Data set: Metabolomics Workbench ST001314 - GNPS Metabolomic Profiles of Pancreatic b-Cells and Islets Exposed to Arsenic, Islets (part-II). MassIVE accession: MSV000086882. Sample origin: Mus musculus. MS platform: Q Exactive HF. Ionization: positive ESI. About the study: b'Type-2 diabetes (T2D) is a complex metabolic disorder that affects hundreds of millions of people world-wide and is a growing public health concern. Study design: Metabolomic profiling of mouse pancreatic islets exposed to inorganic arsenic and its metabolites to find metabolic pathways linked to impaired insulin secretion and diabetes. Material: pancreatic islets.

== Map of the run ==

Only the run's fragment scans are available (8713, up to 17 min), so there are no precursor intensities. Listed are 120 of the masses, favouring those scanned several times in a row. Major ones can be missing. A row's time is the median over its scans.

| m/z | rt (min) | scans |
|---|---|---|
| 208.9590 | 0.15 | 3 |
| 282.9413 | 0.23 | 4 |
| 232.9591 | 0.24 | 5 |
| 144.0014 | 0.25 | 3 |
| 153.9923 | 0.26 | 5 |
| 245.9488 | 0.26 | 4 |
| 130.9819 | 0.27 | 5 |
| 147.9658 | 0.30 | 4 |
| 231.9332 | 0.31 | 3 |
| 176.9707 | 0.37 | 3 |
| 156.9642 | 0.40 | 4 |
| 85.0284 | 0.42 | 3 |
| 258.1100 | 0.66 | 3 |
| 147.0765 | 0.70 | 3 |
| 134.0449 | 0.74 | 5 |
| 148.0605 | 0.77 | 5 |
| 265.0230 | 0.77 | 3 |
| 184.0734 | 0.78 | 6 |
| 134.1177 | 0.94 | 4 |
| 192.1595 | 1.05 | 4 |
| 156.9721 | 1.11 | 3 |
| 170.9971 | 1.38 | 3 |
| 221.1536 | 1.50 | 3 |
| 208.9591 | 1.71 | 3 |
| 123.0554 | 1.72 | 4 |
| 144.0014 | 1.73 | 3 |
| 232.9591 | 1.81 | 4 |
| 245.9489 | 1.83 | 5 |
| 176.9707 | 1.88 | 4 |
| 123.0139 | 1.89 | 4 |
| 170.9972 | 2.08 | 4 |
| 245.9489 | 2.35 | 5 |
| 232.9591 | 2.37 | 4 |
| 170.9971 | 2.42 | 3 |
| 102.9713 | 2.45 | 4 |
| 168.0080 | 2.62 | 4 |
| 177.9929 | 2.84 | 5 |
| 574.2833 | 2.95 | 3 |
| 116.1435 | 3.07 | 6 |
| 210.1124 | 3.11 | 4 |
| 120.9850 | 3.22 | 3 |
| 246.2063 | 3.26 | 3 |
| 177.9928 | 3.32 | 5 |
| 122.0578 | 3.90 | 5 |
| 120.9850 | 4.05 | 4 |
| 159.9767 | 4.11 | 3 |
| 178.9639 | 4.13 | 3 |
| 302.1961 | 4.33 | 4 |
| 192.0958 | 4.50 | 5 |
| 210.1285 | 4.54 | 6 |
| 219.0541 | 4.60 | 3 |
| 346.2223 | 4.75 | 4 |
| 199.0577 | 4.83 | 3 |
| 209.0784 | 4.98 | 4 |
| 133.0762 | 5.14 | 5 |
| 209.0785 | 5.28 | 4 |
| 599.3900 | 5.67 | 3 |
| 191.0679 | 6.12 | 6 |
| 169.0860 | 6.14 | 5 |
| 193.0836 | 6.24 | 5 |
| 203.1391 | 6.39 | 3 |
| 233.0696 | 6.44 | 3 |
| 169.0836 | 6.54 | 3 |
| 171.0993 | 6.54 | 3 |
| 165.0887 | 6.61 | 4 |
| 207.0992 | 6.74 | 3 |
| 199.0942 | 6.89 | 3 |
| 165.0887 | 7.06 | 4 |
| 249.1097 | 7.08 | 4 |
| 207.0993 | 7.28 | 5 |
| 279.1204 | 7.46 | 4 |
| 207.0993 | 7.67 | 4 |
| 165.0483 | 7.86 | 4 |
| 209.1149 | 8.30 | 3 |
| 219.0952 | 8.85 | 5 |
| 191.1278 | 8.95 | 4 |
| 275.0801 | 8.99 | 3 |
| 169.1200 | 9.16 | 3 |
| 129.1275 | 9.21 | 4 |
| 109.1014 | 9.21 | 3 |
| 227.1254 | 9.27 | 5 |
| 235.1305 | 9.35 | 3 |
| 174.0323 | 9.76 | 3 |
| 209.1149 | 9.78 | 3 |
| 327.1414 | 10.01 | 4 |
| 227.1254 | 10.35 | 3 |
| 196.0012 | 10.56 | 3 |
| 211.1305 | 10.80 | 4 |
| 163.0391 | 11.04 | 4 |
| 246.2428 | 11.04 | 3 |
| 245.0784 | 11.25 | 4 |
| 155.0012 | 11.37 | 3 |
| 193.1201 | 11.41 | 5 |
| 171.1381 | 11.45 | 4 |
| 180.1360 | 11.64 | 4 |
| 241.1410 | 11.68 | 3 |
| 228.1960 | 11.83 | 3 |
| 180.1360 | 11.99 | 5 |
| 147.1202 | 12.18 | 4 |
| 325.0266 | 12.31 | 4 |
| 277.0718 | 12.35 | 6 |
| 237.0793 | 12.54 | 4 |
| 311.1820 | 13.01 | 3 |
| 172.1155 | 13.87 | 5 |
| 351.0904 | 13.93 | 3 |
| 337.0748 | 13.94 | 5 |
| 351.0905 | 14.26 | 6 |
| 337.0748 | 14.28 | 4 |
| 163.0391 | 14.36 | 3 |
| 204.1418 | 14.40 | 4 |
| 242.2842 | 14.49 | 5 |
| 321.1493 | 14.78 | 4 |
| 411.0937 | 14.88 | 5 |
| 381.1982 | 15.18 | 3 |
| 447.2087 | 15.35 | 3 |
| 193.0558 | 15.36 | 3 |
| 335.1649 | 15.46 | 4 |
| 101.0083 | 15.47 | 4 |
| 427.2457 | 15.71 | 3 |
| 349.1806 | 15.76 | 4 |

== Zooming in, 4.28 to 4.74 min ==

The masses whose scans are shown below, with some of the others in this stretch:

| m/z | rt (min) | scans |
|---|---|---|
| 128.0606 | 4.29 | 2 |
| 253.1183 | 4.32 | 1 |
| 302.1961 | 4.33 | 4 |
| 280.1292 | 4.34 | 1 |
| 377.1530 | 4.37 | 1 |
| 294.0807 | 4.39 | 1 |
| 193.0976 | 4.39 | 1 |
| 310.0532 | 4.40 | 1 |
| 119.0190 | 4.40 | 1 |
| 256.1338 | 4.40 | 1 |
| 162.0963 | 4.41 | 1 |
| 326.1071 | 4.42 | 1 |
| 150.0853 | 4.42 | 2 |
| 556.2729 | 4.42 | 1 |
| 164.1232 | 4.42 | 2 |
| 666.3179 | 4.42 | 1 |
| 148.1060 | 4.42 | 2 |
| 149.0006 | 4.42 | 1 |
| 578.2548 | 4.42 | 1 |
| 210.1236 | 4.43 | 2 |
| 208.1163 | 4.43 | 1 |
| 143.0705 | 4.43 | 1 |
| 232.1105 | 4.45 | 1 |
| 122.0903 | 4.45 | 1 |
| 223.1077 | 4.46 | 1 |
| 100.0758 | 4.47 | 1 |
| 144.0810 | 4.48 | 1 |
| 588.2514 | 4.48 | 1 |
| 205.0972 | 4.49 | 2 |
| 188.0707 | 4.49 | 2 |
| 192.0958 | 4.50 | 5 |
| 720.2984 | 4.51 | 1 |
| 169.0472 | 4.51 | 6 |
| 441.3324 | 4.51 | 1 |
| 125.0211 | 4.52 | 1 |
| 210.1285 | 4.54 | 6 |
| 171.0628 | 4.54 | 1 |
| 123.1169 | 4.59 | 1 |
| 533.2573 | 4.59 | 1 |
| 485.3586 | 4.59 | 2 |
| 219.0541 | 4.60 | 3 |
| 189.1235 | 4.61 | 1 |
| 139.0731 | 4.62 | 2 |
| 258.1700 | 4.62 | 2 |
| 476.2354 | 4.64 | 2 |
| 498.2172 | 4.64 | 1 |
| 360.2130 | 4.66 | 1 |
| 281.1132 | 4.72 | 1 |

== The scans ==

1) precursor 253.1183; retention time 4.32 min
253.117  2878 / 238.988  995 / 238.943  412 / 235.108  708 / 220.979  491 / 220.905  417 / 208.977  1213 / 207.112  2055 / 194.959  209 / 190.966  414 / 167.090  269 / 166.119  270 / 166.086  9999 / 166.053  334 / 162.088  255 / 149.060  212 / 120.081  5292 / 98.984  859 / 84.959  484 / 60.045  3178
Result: [M+H]+ of C12H16N2O4: Ser-phe, NC(CO)C(=O)NC(Cc1ccccc1)C(=O)O, or an isomer much like it. Estimated probability 0.91. Class: Carboxylic acids and derivatives.
Assigned peaks: 60.045 C2H6NO+ (C10H11NO3 lost) | 120.081 C8H10N+ (C4H7NO4 lost) | 166.086 C9H12NO2+ (C3H5NO2 lost) | 207.112 C11H15N2O2+ (CH2O2 lost) | 235.108 C12H15N2O3+ (H2O lost) | 253.117 precursor

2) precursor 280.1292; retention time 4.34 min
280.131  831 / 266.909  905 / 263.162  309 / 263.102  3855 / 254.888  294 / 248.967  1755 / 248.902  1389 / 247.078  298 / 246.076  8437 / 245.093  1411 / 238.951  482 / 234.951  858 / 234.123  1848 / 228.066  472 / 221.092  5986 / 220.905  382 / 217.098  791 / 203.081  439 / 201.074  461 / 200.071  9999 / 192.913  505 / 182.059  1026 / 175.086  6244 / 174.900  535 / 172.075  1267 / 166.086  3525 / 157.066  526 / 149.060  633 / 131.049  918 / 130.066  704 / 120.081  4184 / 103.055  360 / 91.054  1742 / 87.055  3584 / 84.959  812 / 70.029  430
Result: Neutral formula C13H17N3O4 ([M+H]+); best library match asparaginyl-phenylalanine, SMILES NC(=O)CC(N)C(=O)NC(Cc1ccccc1)C(=O)O. Belongs to Organic acids and derivatives > Carboxylic acids and derivatives.
Assigned peaks: 87.055 C3H7N2O+ (C10H11NO3 lost) | 91.054 C7H7+ benzyl/tropylium | 103.055 C8H7+ (C5H11N3O4 lost) | 120.081 C8H10N+ phenylalanine immonium | 130.066 C9H8N+ (C4H10N2O4 lost) | 131.049 C9H7O+ (C4H11N3O3 lost) | 149.060 C9H9O2+ from *C(Cc1ccccc1)C(=O)O | 157.066 C11H9O+ (C2H9N3O3 lost) | 166.086 C9H12NO2+ from *NC(Cc1ccccc1)C(=O)O | 172.075 C11H10NO+ (C2H8N2O3 lost) | 175.086 C10H11N2O+ (C3H7NO3 lost) | 182.059 C12H8NO+ | 200.071 C12H10NO2+ | 203.081 C11H11N2O2+ (C2H7NO2 lost) | 217.098 C12H13N2O2+ (CH5NO2 lost) | 221.092 C11H13N2O3+ from *C(N)C(=O)NC(Cc1ccccc1)C(=O)O | 234.123 C12H16N3O2+ (CH2O2 lost) | 263.102 C13H15N2O4+ (NH3 lost) | 280.131 precursor

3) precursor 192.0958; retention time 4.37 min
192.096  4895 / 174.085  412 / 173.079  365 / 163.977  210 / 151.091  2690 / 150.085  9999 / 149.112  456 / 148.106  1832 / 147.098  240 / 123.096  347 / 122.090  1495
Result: Losses from the precursor: C2H2O to 150.085, CO2 to 148.106.

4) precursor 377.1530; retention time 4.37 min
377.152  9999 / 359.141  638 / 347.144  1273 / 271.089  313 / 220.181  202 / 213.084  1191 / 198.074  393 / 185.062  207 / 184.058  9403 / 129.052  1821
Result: Ranked ion formulas (unconfirmed): C13H26N2NaO9+ 0.19.

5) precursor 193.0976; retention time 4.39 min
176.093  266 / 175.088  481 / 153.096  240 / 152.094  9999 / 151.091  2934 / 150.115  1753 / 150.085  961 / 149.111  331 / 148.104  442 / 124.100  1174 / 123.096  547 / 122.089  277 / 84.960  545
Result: Ranked ion formulas (unconfirmed): C10H13N2O2+ 0.50.

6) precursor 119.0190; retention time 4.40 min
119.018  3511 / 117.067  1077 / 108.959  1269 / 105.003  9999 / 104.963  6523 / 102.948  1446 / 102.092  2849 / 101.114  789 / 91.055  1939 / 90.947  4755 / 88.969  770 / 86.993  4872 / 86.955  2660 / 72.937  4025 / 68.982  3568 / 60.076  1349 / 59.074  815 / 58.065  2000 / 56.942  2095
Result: Losses from the precursor: CH4O to 86.993.

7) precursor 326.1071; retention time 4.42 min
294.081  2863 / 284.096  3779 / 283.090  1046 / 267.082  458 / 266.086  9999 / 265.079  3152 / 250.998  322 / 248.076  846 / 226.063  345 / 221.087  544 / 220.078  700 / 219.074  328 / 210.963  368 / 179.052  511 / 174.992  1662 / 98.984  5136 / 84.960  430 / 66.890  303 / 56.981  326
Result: Losses from the precursor: CH4O to 294.081, C2H2O to 284.096, C2H4O2 to 266.086.

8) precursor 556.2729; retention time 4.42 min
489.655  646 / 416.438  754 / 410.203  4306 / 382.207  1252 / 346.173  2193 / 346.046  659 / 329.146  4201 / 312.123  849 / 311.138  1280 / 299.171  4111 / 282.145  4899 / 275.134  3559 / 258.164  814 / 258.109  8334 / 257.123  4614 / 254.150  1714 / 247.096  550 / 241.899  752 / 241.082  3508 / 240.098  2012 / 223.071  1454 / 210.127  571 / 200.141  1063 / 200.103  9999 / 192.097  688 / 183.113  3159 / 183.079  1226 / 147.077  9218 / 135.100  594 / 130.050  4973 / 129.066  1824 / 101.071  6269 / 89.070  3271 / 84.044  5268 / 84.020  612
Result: Likely formula C23H37N7O9 ([M+H]+, ion C23H38N7O9+). Estimated probability 1.00. Class: Polypeptides.
Possible structures for C23H37N7O9 [M+H]+ (probability): CC(NC(=O)C(NC(=O)C1CCC(=O)N1)C(C)C)C(=O)NC(CCC(N)=O)C(=O)NC(CCC(N)=O)C(=O)O (in silico) (0.18) | not listed (0.82)
Assigned peaks: 84.044 C4H6NO+ | 89.070 C3H9N2O+ | 101.071 C4H9N2O+ | 129.066 C5H9N2O2+ | 130.050 C5H8NO3+ | 147.077 C5H11N2O3+ | 183.079 C11H9N3+• | 183.113 C9H15N2O2+ | 192.097 C6H14N3O4+ | 200.103 C8H14N3O3+ | 223.071 C10H11N2O4+ | 247.096 C14H15O4+ | 254.150 C12H20N3O3+ | 257.123 C9H21O8+ | 275.134 C8H17N7O4+• | 299.171 C13H23N4O4+ | 329.146 C13H21N4O6+ | 346.173 C13H24N5O6+ | 410.203 C18H28N5O6+ (C5H10N2O3 lost)

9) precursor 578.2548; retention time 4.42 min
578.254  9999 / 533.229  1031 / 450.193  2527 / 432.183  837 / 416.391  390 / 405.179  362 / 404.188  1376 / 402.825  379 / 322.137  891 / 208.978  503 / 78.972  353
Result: Comes out with scan 8, and the two masses fit one molecule, C23H37N7O9, as [M+H]+ there and [M+Na]+ here. So this ion is probably C23H37N7NaO9+.
Assigned peaks: 322.137 C13H21N3NaO5+ | 432.183 C15H26N7O8+ (C8H11NaO lost) | 578.254 precursor

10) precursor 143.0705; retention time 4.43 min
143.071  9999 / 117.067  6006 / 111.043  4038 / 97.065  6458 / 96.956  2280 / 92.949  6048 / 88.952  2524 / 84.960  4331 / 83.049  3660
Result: Tentative composition C7H11O3+. Another ion of the same compound would help confirm this.

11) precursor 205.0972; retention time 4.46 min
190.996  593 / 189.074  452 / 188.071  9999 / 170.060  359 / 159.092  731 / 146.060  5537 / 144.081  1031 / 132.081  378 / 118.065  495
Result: Putatively Tryptophan (C11H12N2O2, [M+H]+): NC(Cc1c[nH]c2ccccc12)C(=O)O The isomer O=C(O)CNCc1c[nH]c2ccccc12 fits about as well. (Indoles and derivatives).
Assigned peaks: 118.065 C8H8N+ (C3H5NO2 lost) | 132.081 C9H10N+ (C2H3NO2 lost) | 144.081 C10H10N+ (CH3NO2 lost) | 146.060 C9H8NO+ (C2H5NO lost) | 159.092 C10H11N2+ (CH2O2 lost) | 170.060 C11H8NO+ (H2O + NH3 lost) | 188.071 C11H10NO2+ (NH3 lost)

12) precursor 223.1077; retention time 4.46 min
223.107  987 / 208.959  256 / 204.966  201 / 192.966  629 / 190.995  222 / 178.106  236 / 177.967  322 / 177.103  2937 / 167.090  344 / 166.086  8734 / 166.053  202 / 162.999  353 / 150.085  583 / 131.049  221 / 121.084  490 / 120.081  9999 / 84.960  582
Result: [M+H]+, C11H14N2O3, NCC(=O)NC(Cc1ccccc1)C(=O)O, Glycyl-L-phenylalanine [level 2]. Compound class: Organic acids and derivatives / Carboxylic acids and derivatives.
Assigned peaks: 120.081 C8H10N+ phenylalanine immonium | 131.049 C9H7O+ (C2H8N2O2 lost) | 166.086 C9H12NO2+ from *NC(Cc1ccccc1)C(=O)O | 177.103 C10H13N2O+ (CH2O2 lost) | 223.107 precursor

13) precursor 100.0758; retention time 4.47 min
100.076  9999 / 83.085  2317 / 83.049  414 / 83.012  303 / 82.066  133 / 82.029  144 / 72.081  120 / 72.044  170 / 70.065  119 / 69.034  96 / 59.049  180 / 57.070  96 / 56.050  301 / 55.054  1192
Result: Composition C5H10NO+; not identified further.

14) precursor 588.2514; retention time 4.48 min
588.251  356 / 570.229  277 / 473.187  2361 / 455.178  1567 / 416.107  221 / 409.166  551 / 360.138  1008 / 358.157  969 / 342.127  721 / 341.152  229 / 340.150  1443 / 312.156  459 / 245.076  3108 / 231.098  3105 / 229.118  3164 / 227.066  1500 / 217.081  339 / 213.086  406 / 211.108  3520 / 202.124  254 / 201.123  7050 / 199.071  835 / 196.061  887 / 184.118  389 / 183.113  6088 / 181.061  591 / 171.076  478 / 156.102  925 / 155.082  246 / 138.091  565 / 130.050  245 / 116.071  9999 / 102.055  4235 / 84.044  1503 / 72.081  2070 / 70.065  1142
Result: Likely formula C24H37N5O12 ([M+H]+, ion C24H38N5O12+). Estimated probability 1.00. Class: Polypeptides.
Possible structures for C24H37N5O12 [M+H]+ (probability): CC(C)C(NC(=O)C(N)CCC(=O)O)C(=O)NC(CCC(=O)O)C(=O)NC(CC(=O)O)C(=O)N1CCCC1C(=O)O (in silico) (0.21) | not listed (0.79)
Assigned peaks: 70.065 C4H8N+ | 72.081 C4H10N+ | 84.044 C4H6NO+ | 102.055 C4H8NO2+ | 116.071 C5H10NO2+ | 138.091 C8H12NO+ | 156.102 C8H14NO2+ | 171.076 C7H11N2O3+ | 181.061 C8H9N2O3+ | 183.113 C9H15N2O2+ | 199.071 C8H11N2O4+ | 201.123 C9H17N2O3+ | 211.108 C10H15N2O3+ | 227.066 C9H11N2O5+ | 229.118 C10H17N2O4+ | 231.098 C9H15N2O5+ | 245.076 C9H13N2O6+ | 312.156 C14H22N3O5+ | 340.150 C15H22N3O6+ | 358.157 C10H24N5O9+ | 473.187 C19H29N4O10+ (C5H9NO2 lost) | 588.251 precursor

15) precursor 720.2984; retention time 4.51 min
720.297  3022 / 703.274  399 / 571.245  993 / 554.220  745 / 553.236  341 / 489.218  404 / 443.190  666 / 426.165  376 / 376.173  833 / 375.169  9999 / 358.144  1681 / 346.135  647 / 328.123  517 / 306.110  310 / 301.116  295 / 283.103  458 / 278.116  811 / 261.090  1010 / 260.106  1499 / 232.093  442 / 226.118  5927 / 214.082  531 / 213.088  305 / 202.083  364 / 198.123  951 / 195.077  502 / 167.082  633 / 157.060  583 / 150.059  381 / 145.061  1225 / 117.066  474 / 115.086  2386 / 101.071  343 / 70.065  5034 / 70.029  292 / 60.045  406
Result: Likely formula C27H45N9O12S ([M+H]+, ion C27H46N9O12S+). Estimated probability 0.94. Class: Polypeptides.
Assigned peaks: 60.045 C2H6NO+ | 70.065 C4H8N+ | 115.086 C5H11N2O+ | 117.066 C4H9N2O2+ | 145.061 C5H9N2O3+ | 157.060 C6H9N2O3+ | 198.123 C9H16N3O2+ | 283.103 C11H15N4O5+ | 346.135 C12H20N5O7+ | 720.297 precursor

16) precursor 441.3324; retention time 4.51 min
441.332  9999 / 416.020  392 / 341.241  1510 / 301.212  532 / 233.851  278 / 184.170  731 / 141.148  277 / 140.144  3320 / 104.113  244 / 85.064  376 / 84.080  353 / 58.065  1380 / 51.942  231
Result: Likely formula C24H44N2O5 ([M+H]+, ion C24H45N2O5+). Estimated probability 0.97.
Assigned peaks: 58.065 C3H8N+ | 84.080 C5H10N+ | 85.064 C5H9O+ | 140.144 C9H18N+ | 184.170 C11H22NO+ | 301.212 C15H29N2O4+ (C9H16O lost) | 441.332 precursor

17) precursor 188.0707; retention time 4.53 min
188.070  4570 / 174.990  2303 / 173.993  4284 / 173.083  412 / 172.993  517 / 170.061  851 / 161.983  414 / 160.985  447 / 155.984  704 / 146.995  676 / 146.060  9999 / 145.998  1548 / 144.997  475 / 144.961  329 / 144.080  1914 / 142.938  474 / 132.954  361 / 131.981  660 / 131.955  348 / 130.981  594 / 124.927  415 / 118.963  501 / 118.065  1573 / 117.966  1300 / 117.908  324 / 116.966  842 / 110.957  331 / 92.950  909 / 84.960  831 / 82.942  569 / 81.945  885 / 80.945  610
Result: Elutes with scan 11, and the two masses fit one molecule, C11H12N2O2, as [M+H]+ there and [M+H-NH3]+ here. That would make the ion C11H10NO2+.
Assigned peaks: 118.065 C8H8N+ (C3H2O2 lost) | 144.080 C10H10N+ (CO2 lost) | 146.060 C9H8NO+ (C2H2O lost) | 188.070 precursor

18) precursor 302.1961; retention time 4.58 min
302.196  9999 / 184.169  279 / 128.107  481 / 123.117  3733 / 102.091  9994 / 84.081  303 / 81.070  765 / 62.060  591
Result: Tentatively CC1(C)CC(OC(=O)CCC(=O)O)CC(C)(C)N1CCO (C15H27NO5, [M+H]+). Estimated probability 0.66.
Possible structures for C15H27NO5 [M+H]+ (probability): CC1(C)CC(OC(=O)CCC(=O)O)CC(C)(C)N1CCO (0.66) | CC1(C)CC(O)CC(C)(C)N1CCOC(=O)CCC(=O)O (0.05) | CCON1C(C)(C)CC(OC(=O)CCC(=O)O)CC1(C)C (0.04) | CC(O)N1C(C)(C)CC(OC(=O)CCC(=O)O)CC1(C)C (0.03) | not listed (0.22)
Assigned peaks: 62.060 C2H8NO+ | 81.070 C6H9+ | 102.091 C5H12NO+ | 123.117 C9H15+ (C6H13NO5 lost) | 128.107 C7H14NO+ (C8H14O4 lost) | 302.196 precursor

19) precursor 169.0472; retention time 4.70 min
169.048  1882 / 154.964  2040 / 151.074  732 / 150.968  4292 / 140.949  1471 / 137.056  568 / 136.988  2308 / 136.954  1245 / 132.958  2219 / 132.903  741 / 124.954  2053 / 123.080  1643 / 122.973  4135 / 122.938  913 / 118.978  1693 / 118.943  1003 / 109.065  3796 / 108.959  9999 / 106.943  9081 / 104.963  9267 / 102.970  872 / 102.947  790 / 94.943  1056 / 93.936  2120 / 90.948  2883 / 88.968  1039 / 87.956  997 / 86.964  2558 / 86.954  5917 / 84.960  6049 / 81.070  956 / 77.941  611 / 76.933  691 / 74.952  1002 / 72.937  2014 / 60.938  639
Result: Likely inorganic or metal-containing ion. Estimated probability 0.80.

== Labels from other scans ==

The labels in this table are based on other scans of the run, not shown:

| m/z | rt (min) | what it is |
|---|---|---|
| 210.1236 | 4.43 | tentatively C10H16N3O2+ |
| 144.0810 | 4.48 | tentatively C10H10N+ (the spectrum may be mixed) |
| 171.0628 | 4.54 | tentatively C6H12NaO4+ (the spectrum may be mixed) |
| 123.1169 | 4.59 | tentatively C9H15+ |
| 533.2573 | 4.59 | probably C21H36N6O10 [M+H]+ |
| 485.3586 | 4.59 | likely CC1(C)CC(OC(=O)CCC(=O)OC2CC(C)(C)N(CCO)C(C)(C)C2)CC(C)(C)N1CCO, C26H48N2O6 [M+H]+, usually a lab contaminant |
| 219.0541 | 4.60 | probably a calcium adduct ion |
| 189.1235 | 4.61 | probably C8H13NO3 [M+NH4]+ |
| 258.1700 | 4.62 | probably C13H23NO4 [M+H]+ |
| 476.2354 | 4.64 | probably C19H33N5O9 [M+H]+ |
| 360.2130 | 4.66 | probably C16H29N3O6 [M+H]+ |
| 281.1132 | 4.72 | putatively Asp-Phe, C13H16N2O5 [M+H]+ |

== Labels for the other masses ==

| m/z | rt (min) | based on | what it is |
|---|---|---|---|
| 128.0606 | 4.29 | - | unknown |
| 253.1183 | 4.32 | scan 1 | Ser-phe or an isomer, C12H16N2O4 [M+H]+ |
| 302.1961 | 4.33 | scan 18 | tentatively CC1(C)CC(OC(=O)CCC(=O)O)CC(C)(C)N1CCO, C15H27NO5 [M+H]+, usually a lab contaminant |
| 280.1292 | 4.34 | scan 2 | putatively asparaginyl-phenylalanine, C13H17N3O4 [M+H]+ |
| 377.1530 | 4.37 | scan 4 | unknown |
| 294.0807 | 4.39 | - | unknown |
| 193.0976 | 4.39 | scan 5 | unknown |
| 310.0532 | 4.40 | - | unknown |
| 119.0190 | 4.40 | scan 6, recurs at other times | unknown (perhaps background, or a peak's tail) |
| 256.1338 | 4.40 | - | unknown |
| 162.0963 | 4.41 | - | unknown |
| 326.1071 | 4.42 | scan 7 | unknown |
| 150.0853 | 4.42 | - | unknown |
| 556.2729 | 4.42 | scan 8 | probably C23H37N7O9 [M+H]+ |
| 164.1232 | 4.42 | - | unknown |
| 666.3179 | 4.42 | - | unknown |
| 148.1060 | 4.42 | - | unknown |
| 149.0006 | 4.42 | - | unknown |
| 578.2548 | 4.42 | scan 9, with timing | probably [M+Na]+ of the molecule that gives 556.2729 (C23H37N7O9) |
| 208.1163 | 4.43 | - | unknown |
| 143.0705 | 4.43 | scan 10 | tentatively C7H11O3+ |
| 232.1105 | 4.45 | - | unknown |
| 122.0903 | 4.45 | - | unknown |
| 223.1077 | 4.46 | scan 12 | putatively Glycyl-L-phenylalanine, C11H14N2O3 [M+H]+ |
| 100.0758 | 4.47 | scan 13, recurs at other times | probably C5H10NO+ (perhaps background, or a peak's tail) |
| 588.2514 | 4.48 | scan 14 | probably C24H37N5O12 [M+H]+ |
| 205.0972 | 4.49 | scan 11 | putatively Tryptophan or an isomer, C11H12N2O2 [M+H]+ |
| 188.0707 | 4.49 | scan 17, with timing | probably [M+H-NH3]+ of the molecule that gives 205.0972 (putatively Tryptophan or an isomer) |
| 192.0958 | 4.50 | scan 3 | unknown |
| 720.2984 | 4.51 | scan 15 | probably C27H45N9O12S [M+H]+ |
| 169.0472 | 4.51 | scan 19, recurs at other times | probably an inorganic or metal-containing ion (perhaps background, or a peak's tail) |
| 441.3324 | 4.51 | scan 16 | probably C24H44N2O5 [M+H]+ |
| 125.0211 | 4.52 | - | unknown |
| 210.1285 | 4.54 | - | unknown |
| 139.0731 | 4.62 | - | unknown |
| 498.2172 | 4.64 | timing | probably [M+Na]+ of the molecule that gives 476.2354 (C19H33N5O9) |

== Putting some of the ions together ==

- At 4.42 min, 2 masses probably come from one molecule, C23H37N7O9: 556.2729 [M+H]+ and 578.2548 [M+Na]+.
- At 4.49 min, 2 masses probably come from one molecule, putatively Tryptophan or an isomer (C11H12N2O2): 205.0972 [M+H]+ and 188.0707 [M+H-NH3]+.
- At 4.64 min, 2 masses probably come from one molecule, C19H33N5O9: 476.2354 [M+H]+ and 498.2172 [M+Na]+.